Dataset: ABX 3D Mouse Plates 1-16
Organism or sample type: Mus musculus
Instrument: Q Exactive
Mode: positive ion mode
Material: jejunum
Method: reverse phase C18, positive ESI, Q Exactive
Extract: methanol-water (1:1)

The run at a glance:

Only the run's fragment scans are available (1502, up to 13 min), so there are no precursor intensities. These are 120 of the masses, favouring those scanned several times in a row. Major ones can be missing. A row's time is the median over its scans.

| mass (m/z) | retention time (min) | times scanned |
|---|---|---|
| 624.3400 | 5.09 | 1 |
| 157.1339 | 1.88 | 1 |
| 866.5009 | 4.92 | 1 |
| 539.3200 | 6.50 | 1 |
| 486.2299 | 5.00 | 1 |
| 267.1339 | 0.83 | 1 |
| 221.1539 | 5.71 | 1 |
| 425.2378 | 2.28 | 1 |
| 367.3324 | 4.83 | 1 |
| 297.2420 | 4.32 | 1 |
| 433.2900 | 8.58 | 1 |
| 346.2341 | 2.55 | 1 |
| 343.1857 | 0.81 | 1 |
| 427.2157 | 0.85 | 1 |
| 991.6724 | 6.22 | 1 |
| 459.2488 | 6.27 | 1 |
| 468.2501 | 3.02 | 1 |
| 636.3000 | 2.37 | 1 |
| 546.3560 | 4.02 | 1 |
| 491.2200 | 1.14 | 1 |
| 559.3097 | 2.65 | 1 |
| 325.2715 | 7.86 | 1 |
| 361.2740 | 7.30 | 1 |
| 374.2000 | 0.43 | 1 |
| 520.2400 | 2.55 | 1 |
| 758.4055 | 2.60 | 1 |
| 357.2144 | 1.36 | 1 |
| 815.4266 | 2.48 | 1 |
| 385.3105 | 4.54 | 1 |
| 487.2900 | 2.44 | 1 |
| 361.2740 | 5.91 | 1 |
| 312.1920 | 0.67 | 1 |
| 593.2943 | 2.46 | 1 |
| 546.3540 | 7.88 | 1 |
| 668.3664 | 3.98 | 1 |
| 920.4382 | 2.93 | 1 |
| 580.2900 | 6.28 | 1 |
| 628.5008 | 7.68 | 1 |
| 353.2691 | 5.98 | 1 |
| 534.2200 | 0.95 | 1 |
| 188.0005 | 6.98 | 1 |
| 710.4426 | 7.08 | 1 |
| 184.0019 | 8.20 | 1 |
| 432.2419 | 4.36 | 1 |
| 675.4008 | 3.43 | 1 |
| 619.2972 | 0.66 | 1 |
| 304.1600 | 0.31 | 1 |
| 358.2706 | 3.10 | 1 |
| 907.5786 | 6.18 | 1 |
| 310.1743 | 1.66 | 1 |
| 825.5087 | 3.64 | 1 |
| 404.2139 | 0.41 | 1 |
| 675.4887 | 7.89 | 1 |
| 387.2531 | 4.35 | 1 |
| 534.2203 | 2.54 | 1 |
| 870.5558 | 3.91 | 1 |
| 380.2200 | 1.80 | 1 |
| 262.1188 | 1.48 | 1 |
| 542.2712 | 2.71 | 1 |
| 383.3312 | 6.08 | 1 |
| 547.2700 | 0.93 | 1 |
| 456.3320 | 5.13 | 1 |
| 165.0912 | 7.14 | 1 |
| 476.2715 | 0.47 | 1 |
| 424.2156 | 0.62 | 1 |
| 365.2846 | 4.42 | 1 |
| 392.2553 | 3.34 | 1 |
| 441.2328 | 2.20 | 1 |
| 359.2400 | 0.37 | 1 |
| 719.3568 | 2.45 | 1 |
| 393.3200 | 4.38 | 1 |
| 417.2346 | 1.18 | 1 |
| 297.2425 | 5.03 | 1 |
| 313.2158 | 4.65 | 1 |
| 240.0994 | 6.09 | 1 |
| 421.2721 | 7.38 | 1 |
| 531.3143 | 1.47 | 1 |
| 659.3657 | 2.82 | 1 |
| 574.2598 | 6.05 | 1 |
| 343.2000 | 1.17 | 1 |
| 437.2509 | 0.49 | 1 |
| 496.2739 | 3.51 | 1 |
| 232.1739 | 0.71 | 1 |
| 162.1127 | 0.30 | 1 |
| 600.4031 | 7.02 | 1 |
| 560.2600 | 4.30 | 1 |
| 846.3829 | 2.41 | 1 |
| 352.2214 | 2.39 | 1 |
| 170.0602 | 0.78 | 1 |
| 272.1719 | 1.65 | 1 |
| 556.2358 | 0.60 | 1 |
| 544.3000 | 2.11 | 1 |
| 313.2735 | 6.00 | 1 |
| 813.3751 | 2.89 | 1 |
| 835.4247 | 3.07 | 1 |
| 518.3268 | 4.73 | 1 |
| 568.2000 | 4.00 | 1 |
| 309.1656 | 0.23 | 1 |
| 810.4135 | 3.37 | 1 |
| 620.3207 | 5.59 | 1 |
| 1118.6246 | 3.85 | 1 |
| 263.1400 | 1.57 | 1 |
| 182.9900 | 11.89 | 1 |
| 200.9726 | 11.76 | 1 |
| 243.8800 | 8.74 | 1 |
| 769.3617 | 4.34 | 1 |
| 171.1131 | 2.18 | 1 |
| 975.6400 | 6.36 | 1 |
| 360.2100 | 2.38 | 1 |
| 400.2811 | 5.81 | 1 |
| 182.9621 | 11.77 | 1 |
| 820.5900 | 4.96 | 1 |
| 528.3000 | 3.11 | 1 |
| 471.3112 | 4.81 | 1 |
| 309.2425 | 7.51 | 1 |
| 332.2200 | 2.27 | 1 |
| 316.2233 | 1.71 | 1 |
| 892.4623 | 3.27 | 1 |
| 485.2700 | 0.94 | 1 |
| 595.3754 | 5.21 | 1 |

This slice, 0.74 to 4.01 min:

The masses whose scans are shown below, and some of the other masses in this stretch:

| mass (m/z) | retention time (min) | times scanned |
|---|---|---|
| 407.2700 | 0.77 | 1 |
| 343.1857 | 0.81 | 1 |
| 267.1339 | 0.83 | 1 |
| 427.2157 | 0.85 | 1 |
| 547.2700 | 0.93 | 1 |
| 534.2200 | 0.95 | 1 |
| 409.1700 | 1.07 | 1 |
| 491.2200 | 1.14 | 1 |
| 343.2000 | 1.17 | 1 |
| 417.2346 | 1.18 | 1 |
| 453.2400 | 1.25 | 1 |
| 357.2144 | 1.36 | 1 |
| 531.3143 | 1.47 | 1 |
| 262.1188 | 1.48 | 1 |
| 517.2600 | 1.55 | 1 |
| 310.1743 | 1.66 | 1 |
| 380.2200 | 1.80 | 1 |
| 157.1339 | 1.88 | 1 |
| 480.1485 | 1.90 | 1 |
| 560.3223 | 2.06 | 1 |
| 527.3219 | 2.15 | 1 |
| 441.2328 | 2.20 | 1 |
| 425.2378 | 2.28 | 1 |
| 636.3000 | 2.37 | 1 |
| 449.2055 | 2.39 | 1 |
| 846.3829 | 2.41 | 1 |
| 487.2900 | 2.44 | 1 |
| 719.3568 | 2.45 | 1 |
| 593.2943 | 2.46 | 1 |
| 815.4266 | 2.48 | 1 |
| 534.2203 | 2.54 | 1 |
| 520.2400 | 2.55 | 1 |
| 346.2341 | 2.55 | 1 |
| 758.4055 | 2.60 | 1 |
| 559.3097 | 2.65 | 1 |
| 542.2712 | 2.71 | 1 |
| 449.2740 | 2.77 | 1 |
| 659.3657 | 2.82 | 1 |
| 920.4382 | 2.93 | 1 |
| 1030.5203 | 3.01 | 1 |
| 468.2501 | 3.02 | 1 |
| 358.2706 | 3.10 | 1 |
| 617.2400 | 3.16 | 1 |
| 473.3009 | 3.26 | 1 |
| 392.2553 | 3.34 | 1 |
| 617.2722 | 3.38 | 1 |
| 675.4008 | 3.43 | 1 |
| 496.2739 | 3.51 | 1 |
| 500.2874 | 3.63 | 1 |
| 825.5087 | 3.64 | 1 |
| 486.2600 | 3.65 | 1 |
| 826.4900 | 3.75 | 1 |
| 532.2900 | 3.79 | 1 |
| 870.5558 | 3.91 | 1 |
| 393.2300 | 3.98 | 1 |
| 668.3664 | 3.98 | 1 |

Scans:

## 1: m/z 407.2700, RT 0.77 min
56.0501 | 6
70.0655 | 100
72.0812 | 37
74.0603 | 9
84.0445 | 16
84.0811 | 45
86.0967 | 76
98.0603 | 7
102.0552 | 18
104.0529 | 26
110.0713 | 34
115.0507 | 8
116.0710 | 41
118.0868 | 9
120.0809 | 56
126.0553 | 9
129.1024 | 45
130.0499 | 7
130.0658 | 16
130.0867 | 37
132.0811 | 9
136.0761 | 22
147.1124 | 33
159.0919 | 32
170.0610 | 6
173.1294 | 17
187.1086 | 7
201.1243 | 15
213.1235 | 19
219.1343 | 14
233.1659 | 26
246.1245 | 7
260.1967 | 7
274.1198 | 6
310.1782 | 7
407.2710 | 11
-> Fragments with one fitting formula: 159.0919 C10H11N2+, 136.0761 C8H10NO+, 132.0811 C9H10N+, 130.0867 C6H12NO2+, 130.0658 C9H8N+, 130.0499 C5H8NO3+, 126.0553 C6H8NO2+, 120.0809 C8H10N+, 118.0868 C5H12NO2+, 116.0710 C5H10NO2+, 115.0507 C4H7N2O2+, 110.0713 C5H8N3+, 102.0552 C4H8NO2+, 98.0603 C5H8NO+, 86.0967 C5H12N+, 84.0811 C5H10N+, 84.0445 C4H6NO+, 74.0603 C3H8NO+, 72.0812 C4H10N+, 70.0655 C4H8N+, 56.0501 C3H6N+. Possible markers: 159.0919 (tryptophan immonium), 136.0761 (tyrosine immonium), 130.0658 (indole methylene). Formula candidates: C26H35N2O2+, score 0.45. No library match.

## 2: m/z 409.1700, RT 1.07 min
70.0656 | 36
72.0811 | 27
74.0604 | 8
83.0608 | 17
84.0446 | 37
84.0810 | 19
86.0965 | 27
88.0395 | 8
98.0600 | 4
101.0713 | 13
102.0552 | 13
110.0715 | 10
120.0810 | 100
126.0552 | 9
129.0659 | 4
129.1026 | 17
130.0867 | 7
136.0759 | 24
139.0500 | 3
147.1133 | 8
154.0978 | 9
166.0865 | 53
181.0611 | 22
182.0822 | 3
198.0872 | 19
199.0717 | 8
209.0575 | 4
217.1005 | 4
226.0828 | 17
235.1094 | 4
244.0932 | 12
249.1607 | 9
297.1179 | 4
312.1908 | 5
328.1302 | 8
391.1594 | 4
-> [M+H]+ of C18H24N4O7; a weak lead is Gln-Asp-Phe, NC(=O)CCC(N)C(=O)NC(CC(=O)O)C(=O)NC(Cc1ccccc1)C(=O)O or something close to it.
Annotated peaks: 328.1302 C17H18N3O4+; 249.1607 C14H21N2O2+; 244.0932 C9H14N3O5+; 226.0828 C9H12N3O4+; 199.0717 C8H11N2O4+; 198.0872 C8H12N3O3+; 181.0611 C8H9N2O3+; 166.0865 C9H12NO2+; 154.0978 C7H12N3O+; 147.1133 C6H15N2O2+; 136.0759 C8H10NO+; 130.0867 C6H12NO2+; 129.0659 C5H9N2O2+; 126.0552 C6H8NO2+; 120.0810 C8H10N+; 110.0715 C5H8N3+; 102.0552 C4H8NO2+; 101.0713 C4H9N2O+; 88.0395 C3H6NO2+; 86.0965 C5H12N+; 84.0810 C5H10N+; 84.0446 C4H6NO+; 83.0608 C4H7N2+; 74.0604 C3H8NO+; 72.0811 C4H10N+; 70.0656 C4H8N+

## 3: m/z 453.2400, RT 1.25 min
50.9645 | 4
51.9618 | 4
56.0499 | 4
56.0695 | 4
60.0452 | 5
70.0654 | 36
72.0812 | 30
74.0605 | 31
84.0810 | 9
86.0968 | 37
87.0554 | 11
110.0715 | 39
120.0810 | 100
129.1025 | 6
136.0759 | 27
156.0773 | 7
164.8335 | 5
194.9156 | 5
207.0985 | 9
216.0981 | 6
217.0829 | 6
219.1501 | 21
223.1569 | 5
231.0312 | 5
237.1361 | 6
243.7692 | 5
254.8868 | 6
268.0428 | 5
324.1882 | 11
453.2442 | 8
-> Fragments with one fitting formula: 156.0773 C6H10N3O2+, 136.0759 C8H10NO+, 120.0810 C8H10N+, 110.0715 C5H8N3+, 87.0554 C3H7N2O+, 86.0968 C5H12N+, 84.0810 C5H10N+, 74.0605 C3H8NO+, 72.0812 C4H10N+, 70.0654 C4H8N+. Possible markers: 136.0759 (tyrosine immonium), 120.0810 (phenylalanine immonium), 110.0715 (histidine immonium). No confident formula. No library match.

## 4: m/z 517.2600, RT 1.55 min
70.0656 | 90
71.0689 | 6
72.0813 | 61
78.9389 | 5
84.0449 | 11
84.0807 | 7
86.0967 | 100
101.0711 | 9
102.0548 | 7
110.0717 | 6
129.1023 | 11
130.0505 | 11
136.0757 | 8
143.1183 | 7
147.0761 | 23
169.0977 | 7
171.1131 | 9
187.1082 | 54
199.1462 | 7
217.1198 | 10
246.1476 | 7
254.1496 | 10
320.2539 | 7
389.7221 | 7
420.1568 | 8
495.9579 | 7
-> Fragments with one fitting formula: 171.1131 C8H15N2O2+, 169.0977 C8H13N2O2+, 147.0761 C5H11N2O3+, 143.1183 C7H15N2O+, 136.0757 C8H10NO+, 130.0505 C5H8NO3+, 110.0717 C5H8N3+, 102.0548 C4H8NO2+, 101.0711 C4H9N2O+, 86.0967 C5H12N+, 84.0807 C5H10N+, 84.0449 C4H6NO+, 72.0813 C4H10N+, 70.0656 C4H8N+. Possible markers: 86.0967 (leucine or isoleucine immonium), 70.0656 (proline immonium). No confident formula. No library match.

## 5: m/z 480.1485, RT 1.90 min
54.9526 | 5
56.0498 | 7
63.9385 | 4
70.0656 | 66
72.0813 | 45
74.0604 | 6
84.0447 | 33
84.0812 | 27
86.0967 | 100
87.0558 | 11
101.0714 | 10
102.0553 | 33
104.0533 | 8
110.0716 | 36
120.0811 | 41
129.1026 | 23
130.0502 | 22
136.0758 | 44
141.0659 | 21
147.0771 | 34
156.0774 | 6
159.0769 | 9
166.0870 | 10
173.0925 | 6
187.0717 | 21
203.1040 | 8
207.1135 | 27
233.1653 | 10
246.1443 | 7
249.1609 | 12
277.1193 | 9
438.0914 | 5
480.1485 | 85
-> Fragments with one fitting formula: 173.0925 C7H13N2O3+, 166.0870 C9H12NO2+, 159.0769 C6H11N2O3+, 156.0774 C6H10N3O2+, 147.0771 C5H11N2O3+, 141.0659 C6H9N2O2+, 136.0758 C8H10NO+, 130.0502 C5H8NO3+, 120.0811 C8H10N+, 110.0716 C5H8N3+, 102.0553 C4H8NO2+, 101.0714 C4H9N2O+, 87.0558 C3H7N2O+, 86.0967 C5H12N+, 84.0812 C5H10N+, 84.0447 C4H6NO+, 74.0604 C3H8NO+, 72.0813 C4H10N+, 70.0656 C4H8N+, 56.0498 C3H6N+. Possible markers: 136.0758 (tyrosine immonium), 120.0811 (phenylalanine immonium), 110.0716 (histidine immonium). No confident formula. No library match.

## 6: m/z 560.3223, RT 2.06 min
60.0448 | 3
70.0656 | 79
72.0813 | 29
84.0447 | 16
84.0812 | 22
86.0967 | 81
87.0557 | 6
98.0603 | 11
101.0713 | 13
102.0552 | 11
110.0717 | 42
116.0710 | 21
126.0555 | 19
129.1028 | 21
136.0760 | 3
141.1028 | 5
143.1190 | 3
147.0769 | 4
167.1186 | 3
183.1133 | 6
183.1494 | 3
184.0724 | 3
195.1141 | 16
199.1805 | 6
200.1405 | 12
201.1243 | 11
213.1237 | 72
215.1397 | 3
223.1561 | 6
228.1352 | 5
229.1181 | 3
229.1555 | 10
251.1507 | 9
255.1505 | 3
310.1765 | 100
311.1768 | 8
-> Likely formula C27H41N7O6 ([M+H]+, ion C27H42N7O6+).
Annotated peaks: 311.1768 C19H23N2O2+; 310.1765 C15H24N3O4+; 251.1507 C12H19N4O2+; 229.1555 C11H21N2O3+; 228.1352 C10H18N3O3+; 223.1561 C11H19N4O+; 213.1237 C10H17N2O3+; 201.1243 C9H17N2O3+; 200.1405 C9H18N3O2+; 199.1805 C11H23N2O+; 195.1141 C10H15N2O2+; 183.1133 C9H15N2O2+; 141.1028 C7H13N2O+; 126.0555 C6H8NO2+; 116.0710 C5H10NO2+; 110.0717 C5H8N3+; 102.0552 C4H8NO2+; 101.0713 C4H9N2O+; 98.0603 C5H8NO+; 87.0557 C3H7N2O+; 86.0967 C5H12N+; 84.0812 C5H10N+; 84.0447 C4H6NO+; 72.0813 C4H10N+; 70.0656 C4H8N+

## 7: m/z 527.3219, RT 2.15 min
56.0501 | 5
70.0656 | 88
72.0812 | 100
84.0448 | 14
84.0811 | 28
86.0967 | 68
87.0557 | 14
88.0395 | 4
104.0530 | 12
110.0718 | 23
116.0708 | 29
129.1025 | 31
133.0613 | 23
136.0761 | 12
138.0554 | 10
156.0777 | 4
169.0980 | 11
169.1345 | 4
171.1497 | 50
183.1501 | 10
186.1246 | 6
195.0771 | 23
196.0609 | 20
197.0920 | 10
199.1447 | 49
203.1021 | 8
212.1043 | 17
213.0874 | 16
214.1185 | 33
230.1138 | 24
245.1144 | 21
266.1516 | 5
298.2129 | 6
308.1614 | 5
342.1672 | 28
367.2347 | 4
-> Likely formula C24H42N6O7 ([M+H]+, ion C24H43N6O7+).
Annotated peaks: 342.1672 C15H24N3O6+; 308.1614 C15H22N3O4+; 298.2129 C15H28N3O3+; 230.1138 C9H16N3O4+; 214.1185 C9H16N3O3+; 213.0874 C9H13N2O4+; 203.1021 C8H15N2O4+; 199.1447 C10H19N2O2+; 197.0920 C9H13N2O3+; 196.0609 C9H10NO4+; 195.0771 C9H11N2O3+; 186.1246 C8H16N3O2+; 183.1501 C10H19N2O+; 171.1497 C9H19N2O+; 169.0980 C8H13N2O2+; 138.0554 C7H8NO2+; 136.0761 C8H10NO+; 133.0613 C4H9N2O3+; 116.0708 C5H10NO2+; 110.0718 C5H8N3+; 88.0395 C3H6NO2+; 87.0557 C3H7N2O+; 86.0967 C5H12N+; 84.0811 C5H10N+; 84.0448 C4H6NO+; 72.0812 C4H10N+; 70.0656 C4H8N+; 56.0501 C3H6N+
Structure candidates for C24H42N6O7 [M+H]+, most likely first: CC(C)C(N)C(=O)NC(C(=O)NC(C(=O)NC(CC(N)=O)C(=O)N1CCCC1C(=O)O)C(C)C)C(C)C (in silico): 0.15; other: 0.85

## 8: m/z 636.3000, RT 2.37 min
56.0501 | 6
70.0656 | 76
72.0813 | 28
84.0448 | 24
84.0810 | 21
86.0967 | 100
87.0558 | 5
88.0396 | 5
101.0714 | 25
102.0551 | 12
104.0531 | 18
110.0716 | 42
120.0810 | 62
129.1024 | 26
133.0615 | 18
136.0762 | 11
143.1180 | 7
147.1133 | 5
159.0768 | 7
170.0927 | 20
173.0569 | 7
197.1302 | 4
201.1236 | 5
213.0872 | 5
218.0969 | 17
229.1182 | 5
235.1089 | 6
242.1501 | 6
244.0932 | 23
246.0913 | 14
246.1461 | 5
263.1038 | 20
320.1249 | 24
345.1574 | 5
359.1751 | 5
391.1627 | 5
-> Fragments with one fitting formula: 170.0927 C7H12N3O2+, 159.0768 C6H11N2O3+, 147.1133 C6H15N2O2+, 143.1180 C7H15N2O+, 136.0762 C8H10NO+, 120.0810 C8H10N+, 110.0716 C5H8N3+, 102.0551 C4H8NO2+, 101.0714 C4H9N2O+, 88.0396 C3H6NO2+, 87.0558 C3H7N2O+, 86.0967 C5H12N+, 84.0810 C5H10N+, 84.0448 C4H6NO+, 72.0813 C4H10N+, 70.0656 C4H8N+, 56.0501 C3H6N+. Possible markers: 120.0810 (phenylalanine immonium), 110.0716 (histidine immonium), 86.0967 (leucine or isoleucine immonium). No confident formula. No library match.

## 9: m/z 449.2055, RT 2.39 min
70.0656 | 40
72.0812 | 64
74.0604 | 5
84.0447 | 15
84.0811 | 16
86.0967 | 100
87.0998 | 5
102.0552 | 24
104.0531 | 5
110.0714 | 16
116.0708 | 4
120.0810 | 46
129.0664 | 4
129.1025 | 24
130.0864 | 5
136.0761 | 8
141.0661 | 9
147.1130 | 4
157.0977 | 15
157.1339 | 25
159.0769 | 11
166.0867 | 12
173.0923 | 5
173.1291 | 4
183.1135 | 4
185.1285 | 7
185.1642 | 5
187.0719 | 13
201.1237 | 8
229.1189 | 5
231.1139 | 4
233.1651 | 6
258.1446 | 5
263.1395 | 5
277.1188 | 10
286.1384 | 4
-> Fragments with one fitting formula: 159.0769 C6H11N2O3+, 157.1339 C8H17N2O+, 157.0977 C7H13N2O2+, 141.0661 C6H9N2O2+, 136.0761 C8H10NO+, 120.0810 C8H10N+, 110.0714 C5H8N3+, 102.0552 C4H8NO2+, 86.0967 C5H12N+, 84.0811 C5H10N+, 84.0447 C4H6NO+, 72.0812 C4H10N+, 70.0656 C4H8N+. Possible markers: 120.0810 (phenylalanine immonium), 110.0714 (histidine immonium), 86.0967 (leucine or isoleucine immonium). Formula candidates: C24H30N2NaO5+, score 0.11. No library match.

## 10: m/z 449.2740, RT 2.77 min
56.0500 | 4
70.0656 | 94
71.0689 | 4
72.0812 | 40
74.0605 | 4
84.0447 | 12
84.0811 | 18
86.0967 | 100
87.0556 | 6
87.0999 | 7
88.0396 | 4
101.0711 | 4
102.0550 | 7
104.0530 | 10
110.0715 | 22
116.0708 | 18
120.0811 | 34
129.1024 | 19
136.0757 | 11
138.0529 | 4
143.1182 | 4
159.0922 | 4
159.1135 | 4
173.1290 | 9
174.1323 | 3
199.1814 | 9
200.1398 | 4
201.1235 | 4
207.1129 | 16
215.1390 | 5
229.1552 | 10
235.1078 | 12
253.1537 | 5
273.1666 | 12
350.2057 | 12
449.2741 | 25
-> Likely formula C21H38N4O5 ([M+Na]+, ion C21H38N4NaO5+). This scan alone may not settle the call.
Annotated peaks: 449.2741 precursor; 350.2057 C16H29N3NaO4+; 253.1537 C11H22N2NaO3+; 235.1078 C12H15N2O3+; 229.1552 C11H21N2O3+; 215.1390 C10H19N2O3+; 207.1129 C11H15N2O2+; 201.1235 C9H17N2O3+; 200.1398 C9H18N3O2+; 199.1814 C11H23N2O+; 173.1290 C8H17N2O2+; 143.1182 C7H15N2O+; 138.0529 C5H9NNaO2+; 136.0757 C8H10NO+; 120.0811 C8H10N+; 116.0708 C5H10NO2+; 110.0715 C5H8N3+; 102.0550 C4H8NO2+; 87.0556 C3H7N2O+; 86.0967 C5H12N+; 84.0811 C5H10N+; 84.0447 C4H6NO+; 74.0605 C3H8NO+; 72.0812 C4H10N+; 70.0656 C4H8N+; 56.0500 C3H6N+

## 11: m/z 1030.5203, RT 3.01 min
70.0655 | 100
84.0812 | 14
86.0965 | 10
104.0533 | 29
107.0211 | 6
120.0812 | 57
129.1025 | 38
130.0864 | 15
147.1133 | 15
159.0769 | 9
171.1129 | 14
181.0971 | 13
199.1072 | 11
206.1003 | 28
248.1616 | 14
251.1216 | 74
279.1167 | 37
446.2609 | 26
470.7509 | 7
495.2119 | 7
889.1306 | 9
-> Fragments with one fitting formula: 171.1129 C8H15N2O2+, 159.0769 C6H11N2O3+, 147.1133 C6H15N2O2+, 130.0864 C6H12NO2+, 120.0812 C8H10N+, 86.0965 C5H12N+, 84.0812 C5H10N+, 70.0655 C4H8N+. Possible markers: 120.0812 (phenylalanine immonium), 70.0655 (proline immonium). No confident formula. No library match.

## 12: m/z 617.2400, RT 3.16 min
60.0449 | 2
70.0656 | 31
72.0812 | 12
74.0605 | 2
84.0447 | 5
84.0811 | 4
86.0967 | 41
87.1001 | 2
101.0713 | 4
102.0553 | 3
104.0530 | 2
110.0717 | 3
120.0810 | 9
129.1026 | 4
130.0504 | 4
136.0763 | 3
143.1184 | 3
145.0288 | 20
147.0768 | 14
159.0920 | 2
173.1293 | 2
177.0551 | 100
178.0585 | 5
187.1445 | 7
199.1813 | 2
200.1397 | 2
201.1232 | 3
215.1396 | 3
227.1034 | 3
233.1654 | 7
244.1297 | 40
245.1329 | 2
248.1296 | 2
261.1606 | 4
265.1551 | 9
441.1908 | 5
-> Fragments with one fitting formula: 147.0768 C5H11N2O3+, 120.0810 C8H10N+, 86.0967 C5H12N+, 72.0812 C4H10N+, 70.0656 C4H8N+. Possible markers: 86.0967 (leucine or isoleucine immonium), 70.0656 (proline immonium). Formula candidates: C36H33N4O6+, score 0.10. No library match.

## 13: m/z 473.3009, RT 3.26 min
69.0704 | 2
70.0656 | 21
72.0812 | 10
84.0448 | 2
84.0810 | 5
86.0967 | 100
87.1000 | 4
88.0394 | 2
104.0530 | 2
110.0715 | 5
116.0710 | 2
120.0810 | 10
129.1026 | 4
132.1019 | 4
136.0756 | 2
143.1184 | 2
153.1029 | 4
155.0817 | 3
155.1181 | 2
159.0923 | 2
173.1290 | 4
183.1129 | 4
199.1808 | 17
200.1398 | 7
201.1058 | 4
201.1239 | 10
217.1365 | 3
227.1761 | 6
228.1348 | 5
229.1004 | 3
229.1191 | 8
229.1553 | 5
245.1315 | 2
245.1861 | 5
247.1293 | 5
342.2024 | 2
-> Fragments with one fitting formula: 120.0810 C8H10N+, 86.0967 C5H12N+, 84.0810 C5H10N+, 72.0812 C4H10N+, 70.0656 C4H8N+. Possible markers: 86.0967 (leucine or isoleucine immonium), 70.0656 (proline immonium). No confident formula. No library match.

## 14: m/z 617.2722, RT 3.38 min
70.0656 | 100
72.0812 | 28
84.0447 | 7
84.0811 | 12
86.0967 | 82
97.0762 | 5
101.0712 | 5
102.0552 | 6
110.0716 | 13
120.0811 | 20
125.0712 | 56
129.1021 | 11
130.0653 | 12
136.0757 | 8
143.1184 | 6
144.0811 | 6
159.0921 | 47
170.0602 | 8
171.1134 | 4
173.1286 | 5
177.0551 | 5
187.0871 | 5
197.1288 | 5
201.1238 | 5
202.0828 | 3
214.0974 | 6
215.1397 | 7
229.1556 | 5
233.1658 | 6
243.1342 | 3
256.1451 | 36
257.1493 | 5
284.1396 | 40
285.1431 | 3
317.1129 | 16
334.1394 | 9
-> Likely formula C32H36N6O7 ([M+H]+, ion C32H37N6O7+).
Annotated peaks: 317.1129 C16H17N2O5+; 284.1396 C16H18N3O2+; 256.1451 C15H18N3O+; 233.1658 C14H21N2O+; 229.1556 C11H21N2O3+; 215.1397 C10H19N2O3+; 214.0974 C12H12N3O+; 201.1238 C9H17N2O3+; 197.1288 C10H17N2O2+; 187.0871 C11H11N2O+; 177.0551 C10H9O3+; 173.1286 C8H17N2O2+; 171.1134 C8H15N2O2+; 170.0602 C11H8NO+; 159.0921 C10H11N2+; 144.0811 C10H10N+; 143.1184 C7H15N2O+; 136.0757 C8H10NO+; 130.0653 C9H8N+; 125.0712 C6H9N2O+; 120.0811 C8H10N+; 110.0716 C5H8N3+; 102.0552 C4H8NO2+; 101.0712 C4H9N2O+; 97.0762 C5H9N2+; 86.0967 C5H12N+; 84.0811 C5H10N+; 84.0447 C4H6NO+; 72.0812 C4H10N+; 70.0656 C4H8N+
Structure candidates for C32H36N6O7 [M+H]+, most likely first: O=C(O)CCC(NC(=O)C(Cc1c[nH]c2ccccc12)NC(=O)C(Cc1c[nH]c2ccccc12)NC(=O)C1CCCN1)C(=O)O (in silico): 0.12; NC(Cc1c[nH]c2ccccc12)C(=O)N1CCCC1C(=O)NC(Cc1c[nH]c2ccccc12)C(=O)NC(CCC(=O)O)C(=O)O (in silico): 0.03; other: 0.85

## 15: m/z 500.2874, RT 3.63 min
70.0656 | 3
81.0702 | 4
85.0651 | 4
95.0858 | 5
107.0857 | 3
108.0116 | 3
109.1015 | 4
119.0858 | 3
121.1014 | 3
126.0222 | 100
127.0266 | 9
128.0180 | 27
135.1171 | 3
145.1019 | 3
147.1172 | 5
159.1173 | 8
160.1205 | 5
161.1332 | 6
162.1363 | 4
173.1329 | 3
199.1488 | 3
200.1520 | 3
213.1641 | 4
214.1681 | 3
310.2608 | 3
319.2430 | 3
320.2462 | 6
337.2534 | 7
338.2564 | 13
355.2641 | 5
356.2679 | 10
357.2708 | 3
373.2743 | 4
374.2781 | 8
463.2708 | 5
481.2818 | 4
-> Fragments with one fitting formula: 161.1332 C12H17+, 159.1173 C12H15+, 147.1172 C11H15+. No confident formula. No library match.

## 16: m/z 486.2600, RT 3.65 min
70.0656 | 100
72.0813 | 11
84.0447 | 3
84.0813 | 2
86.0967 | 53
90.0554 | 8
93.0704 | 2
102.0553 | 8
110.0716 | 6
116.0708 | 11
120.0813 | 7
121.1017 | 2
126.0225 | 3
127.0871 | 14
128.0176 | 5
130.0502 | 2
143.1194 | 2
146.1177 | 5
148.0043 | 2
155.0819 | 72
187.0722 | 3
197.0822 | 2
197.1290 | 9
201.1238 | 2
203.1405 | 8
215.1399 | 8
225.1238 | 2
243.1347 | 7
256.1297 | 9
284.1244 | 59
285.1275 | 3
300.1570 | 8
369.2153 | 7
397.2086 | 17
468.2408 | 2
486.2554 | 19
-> Ion formula probably C26H36N3O6+. Another ion of the same compound would help confirm this.
Annotated peaks: 486.2554 precursor; 300.1570 C13H22N3O5+; 284.1244 C12H18N3O5+; 256.1297 C11H18N3O4+; 243.1347 C11H19N2O4+; 215.1399 C10H19N2O3+; 197.1290 C10H17N2O2+; 155.0819 C7H11N2O2+; 146.1177 C7H16NO2+; 127.0871 C6H11N2O+; 120.0813 C8H10N+; 116.0708 C5H10NO2+; 110.0716 C5H8N3+; 102.0553 C4H8NO2+; 90.0554 C3H8NO2+; 86.0967 C5H12N+; 72.0813 C4H10N+; 70.0656 C4H8N+

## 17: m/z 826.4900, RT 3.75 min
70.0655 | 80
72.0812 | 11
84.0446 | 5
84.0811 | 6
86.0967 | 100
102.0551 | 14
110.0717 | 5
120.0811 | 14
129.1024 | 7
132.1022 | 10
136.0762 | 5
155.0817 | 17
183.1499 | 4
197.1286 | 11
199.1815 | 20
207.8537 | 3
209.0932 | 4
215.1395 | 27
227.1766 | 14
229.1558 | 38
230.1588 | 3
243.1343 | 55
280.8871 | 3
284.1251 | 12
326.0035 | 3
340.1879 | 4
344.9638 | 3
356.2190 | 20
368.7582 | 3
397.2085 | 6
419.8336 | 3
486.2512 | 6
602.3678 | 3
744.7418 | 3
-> Fragments with one fitting formula: 155.0817 C7H11N2O2+, 136.0762 C8H10NO+, 132.1022 C6H14NO2+, 120.0811 C8H10N+, 110.0717 C5H8N3+, 102.0551 C4H8NO2+, 86.0967 C5H12N+, 84.0811 C5H10N+, 84.0446 C4H6NO+, 72.0812 C4H10N+, 70.0655 C4H8N+. Possible markers: 86.0967 (leucine or isoleucine immonium), 70.0655 (proline immonium). No confident formula. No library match.

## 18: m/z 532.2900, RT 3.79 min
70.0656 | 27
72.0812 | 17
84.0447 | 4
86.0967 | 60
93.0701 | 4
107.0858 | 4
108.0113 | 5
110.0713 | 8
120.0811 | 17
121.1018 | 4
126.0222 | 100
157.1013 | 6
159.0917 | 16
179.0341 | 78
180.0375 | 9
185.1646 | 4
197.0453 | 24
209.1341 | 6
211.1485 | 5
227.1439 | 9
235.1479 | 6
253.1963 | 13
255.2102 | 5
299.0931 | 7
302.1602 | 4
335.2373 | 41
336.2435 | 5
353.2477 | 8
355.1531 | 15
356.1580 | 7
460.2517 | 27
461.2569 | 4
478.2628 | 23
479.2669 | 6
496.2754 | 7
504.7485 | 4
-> Fragments with one fitting formula: 159.0917 C10H11N2+, 157.1013 C12H13+, 120.0811 C8H10N+, 110.0713 C5H8N3+, 86.0967 C5H12N+, 72.0812 C4H10N+, 70.0656 C4H8N+. Possible markers: 159.0917 (tryptophan immonium), 120.0811 (phenylalanine immonium), 86.0967 (leucine or isoleucine immonium). No confident formula. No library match.

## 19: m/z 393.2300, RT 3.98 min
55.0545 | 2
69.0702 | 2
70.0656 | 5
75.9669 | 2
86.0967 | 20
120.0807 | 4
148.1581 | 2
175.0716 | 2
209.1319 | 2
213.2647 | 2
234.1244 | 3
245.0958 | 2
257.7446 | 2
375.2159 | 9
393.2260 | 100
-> Fragments with one fitting formula: 120.0807 C8H10N+, 86.0967 C5H12N+, 70.0656 C4H8N+, 69.0702 C5H9+, 55.0545 C4H7+. Possible markers: 120.0807 (phenylalanine immonium), 86.0967 (leucine or isoleucine immonium), 70.0656 (proline immonium). No confident formula. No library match.

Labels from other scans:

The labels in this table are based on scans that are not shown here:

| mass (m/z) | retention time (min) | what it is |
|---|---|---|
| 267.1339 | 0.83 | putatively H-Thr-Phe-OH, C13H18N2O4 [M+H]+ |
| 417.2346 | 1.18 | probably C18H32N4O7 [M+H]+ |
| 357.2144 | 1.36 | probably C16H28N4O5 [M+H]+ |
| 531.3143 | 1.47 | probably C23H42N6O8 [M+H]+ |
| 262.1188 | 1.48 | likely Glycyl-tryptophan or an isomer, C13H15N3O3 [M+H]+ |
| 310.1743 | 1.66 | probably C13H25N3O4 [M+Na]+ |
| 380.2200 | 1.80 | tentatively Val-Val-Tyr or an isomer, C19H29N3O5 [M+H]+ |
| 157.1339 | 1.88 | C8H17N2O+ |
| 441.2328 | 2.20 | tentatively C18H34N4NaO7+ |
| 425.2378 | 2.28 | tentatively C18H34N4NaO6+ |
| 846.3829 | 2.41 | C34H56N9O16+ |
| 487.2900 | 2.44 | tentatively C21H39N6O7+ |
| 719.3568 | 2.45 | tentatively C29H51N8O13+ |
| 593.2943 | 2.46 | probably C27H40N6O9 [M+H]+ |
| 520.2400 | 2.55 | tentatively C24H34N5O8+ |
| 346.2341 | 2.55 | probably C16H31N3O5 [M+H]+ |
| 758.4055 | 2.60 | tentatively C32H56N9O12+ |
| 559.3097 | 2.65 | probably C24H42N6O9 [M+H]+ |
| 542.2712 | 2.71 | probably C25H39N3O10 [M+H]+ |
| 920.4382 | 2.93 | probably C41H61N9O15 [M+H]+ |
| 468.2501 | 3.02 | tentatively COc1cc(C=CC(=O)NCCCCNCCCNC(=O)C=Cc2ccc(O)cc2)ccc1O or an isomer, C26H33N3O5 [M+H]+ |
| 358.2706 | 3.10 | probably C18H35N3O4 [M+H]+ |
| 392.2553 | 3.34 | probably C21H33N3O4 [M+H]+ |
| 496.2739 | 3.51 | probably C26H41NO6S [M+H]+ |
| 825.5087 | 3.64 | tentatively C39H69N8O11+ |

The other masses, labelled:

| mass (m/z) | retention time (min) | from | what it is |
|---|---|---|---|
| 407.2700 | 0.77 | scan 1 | unknown |
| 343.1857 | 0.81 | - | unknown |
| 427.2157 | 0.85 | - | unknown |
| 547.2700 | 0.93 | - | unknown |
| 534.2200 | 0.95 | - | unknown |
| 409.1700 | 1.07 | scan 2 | tentatively Gln-Asp-Phe or an isomer, C18H24N4O7 [M+H]+ |
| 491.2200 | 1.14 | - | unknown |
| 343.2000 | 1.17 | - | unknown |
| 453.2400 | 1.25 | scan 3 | unknown |
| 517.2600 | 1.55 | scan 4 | unknown |
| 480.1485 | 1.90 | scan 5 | unknown |
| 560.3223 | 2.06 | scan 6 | probably C27H41N7O6 [M+H]+ |
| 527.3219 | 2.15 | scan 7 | probably C24H42N6O7 [M+H]+ |
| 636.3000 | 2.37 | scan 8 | unknown |
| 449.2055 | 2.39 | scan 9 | unknown |
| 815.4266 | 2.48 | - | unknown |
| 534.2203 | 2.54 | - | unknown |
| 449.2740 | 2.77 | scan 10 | probably C21H38N4O5 [M+Na]+ |
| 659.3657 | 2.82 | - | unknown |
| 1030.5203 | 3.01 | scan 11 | unknown |
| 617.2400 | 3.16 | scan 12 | unknown |
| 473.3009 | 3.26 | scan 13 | unknown |
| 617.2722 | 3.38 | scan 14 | probably C32H36N6O7 [M+H]+ |
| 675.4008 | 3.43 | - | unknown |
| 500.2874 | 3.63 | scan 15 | unknown |
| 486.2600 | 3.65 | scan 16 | tentatively C26H36N3O6+ |
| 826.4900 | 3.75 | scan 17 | unknown |
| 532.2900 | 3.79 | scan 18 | unknown |
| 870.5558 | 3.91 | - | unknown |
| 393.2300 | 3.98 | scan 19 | unknown |
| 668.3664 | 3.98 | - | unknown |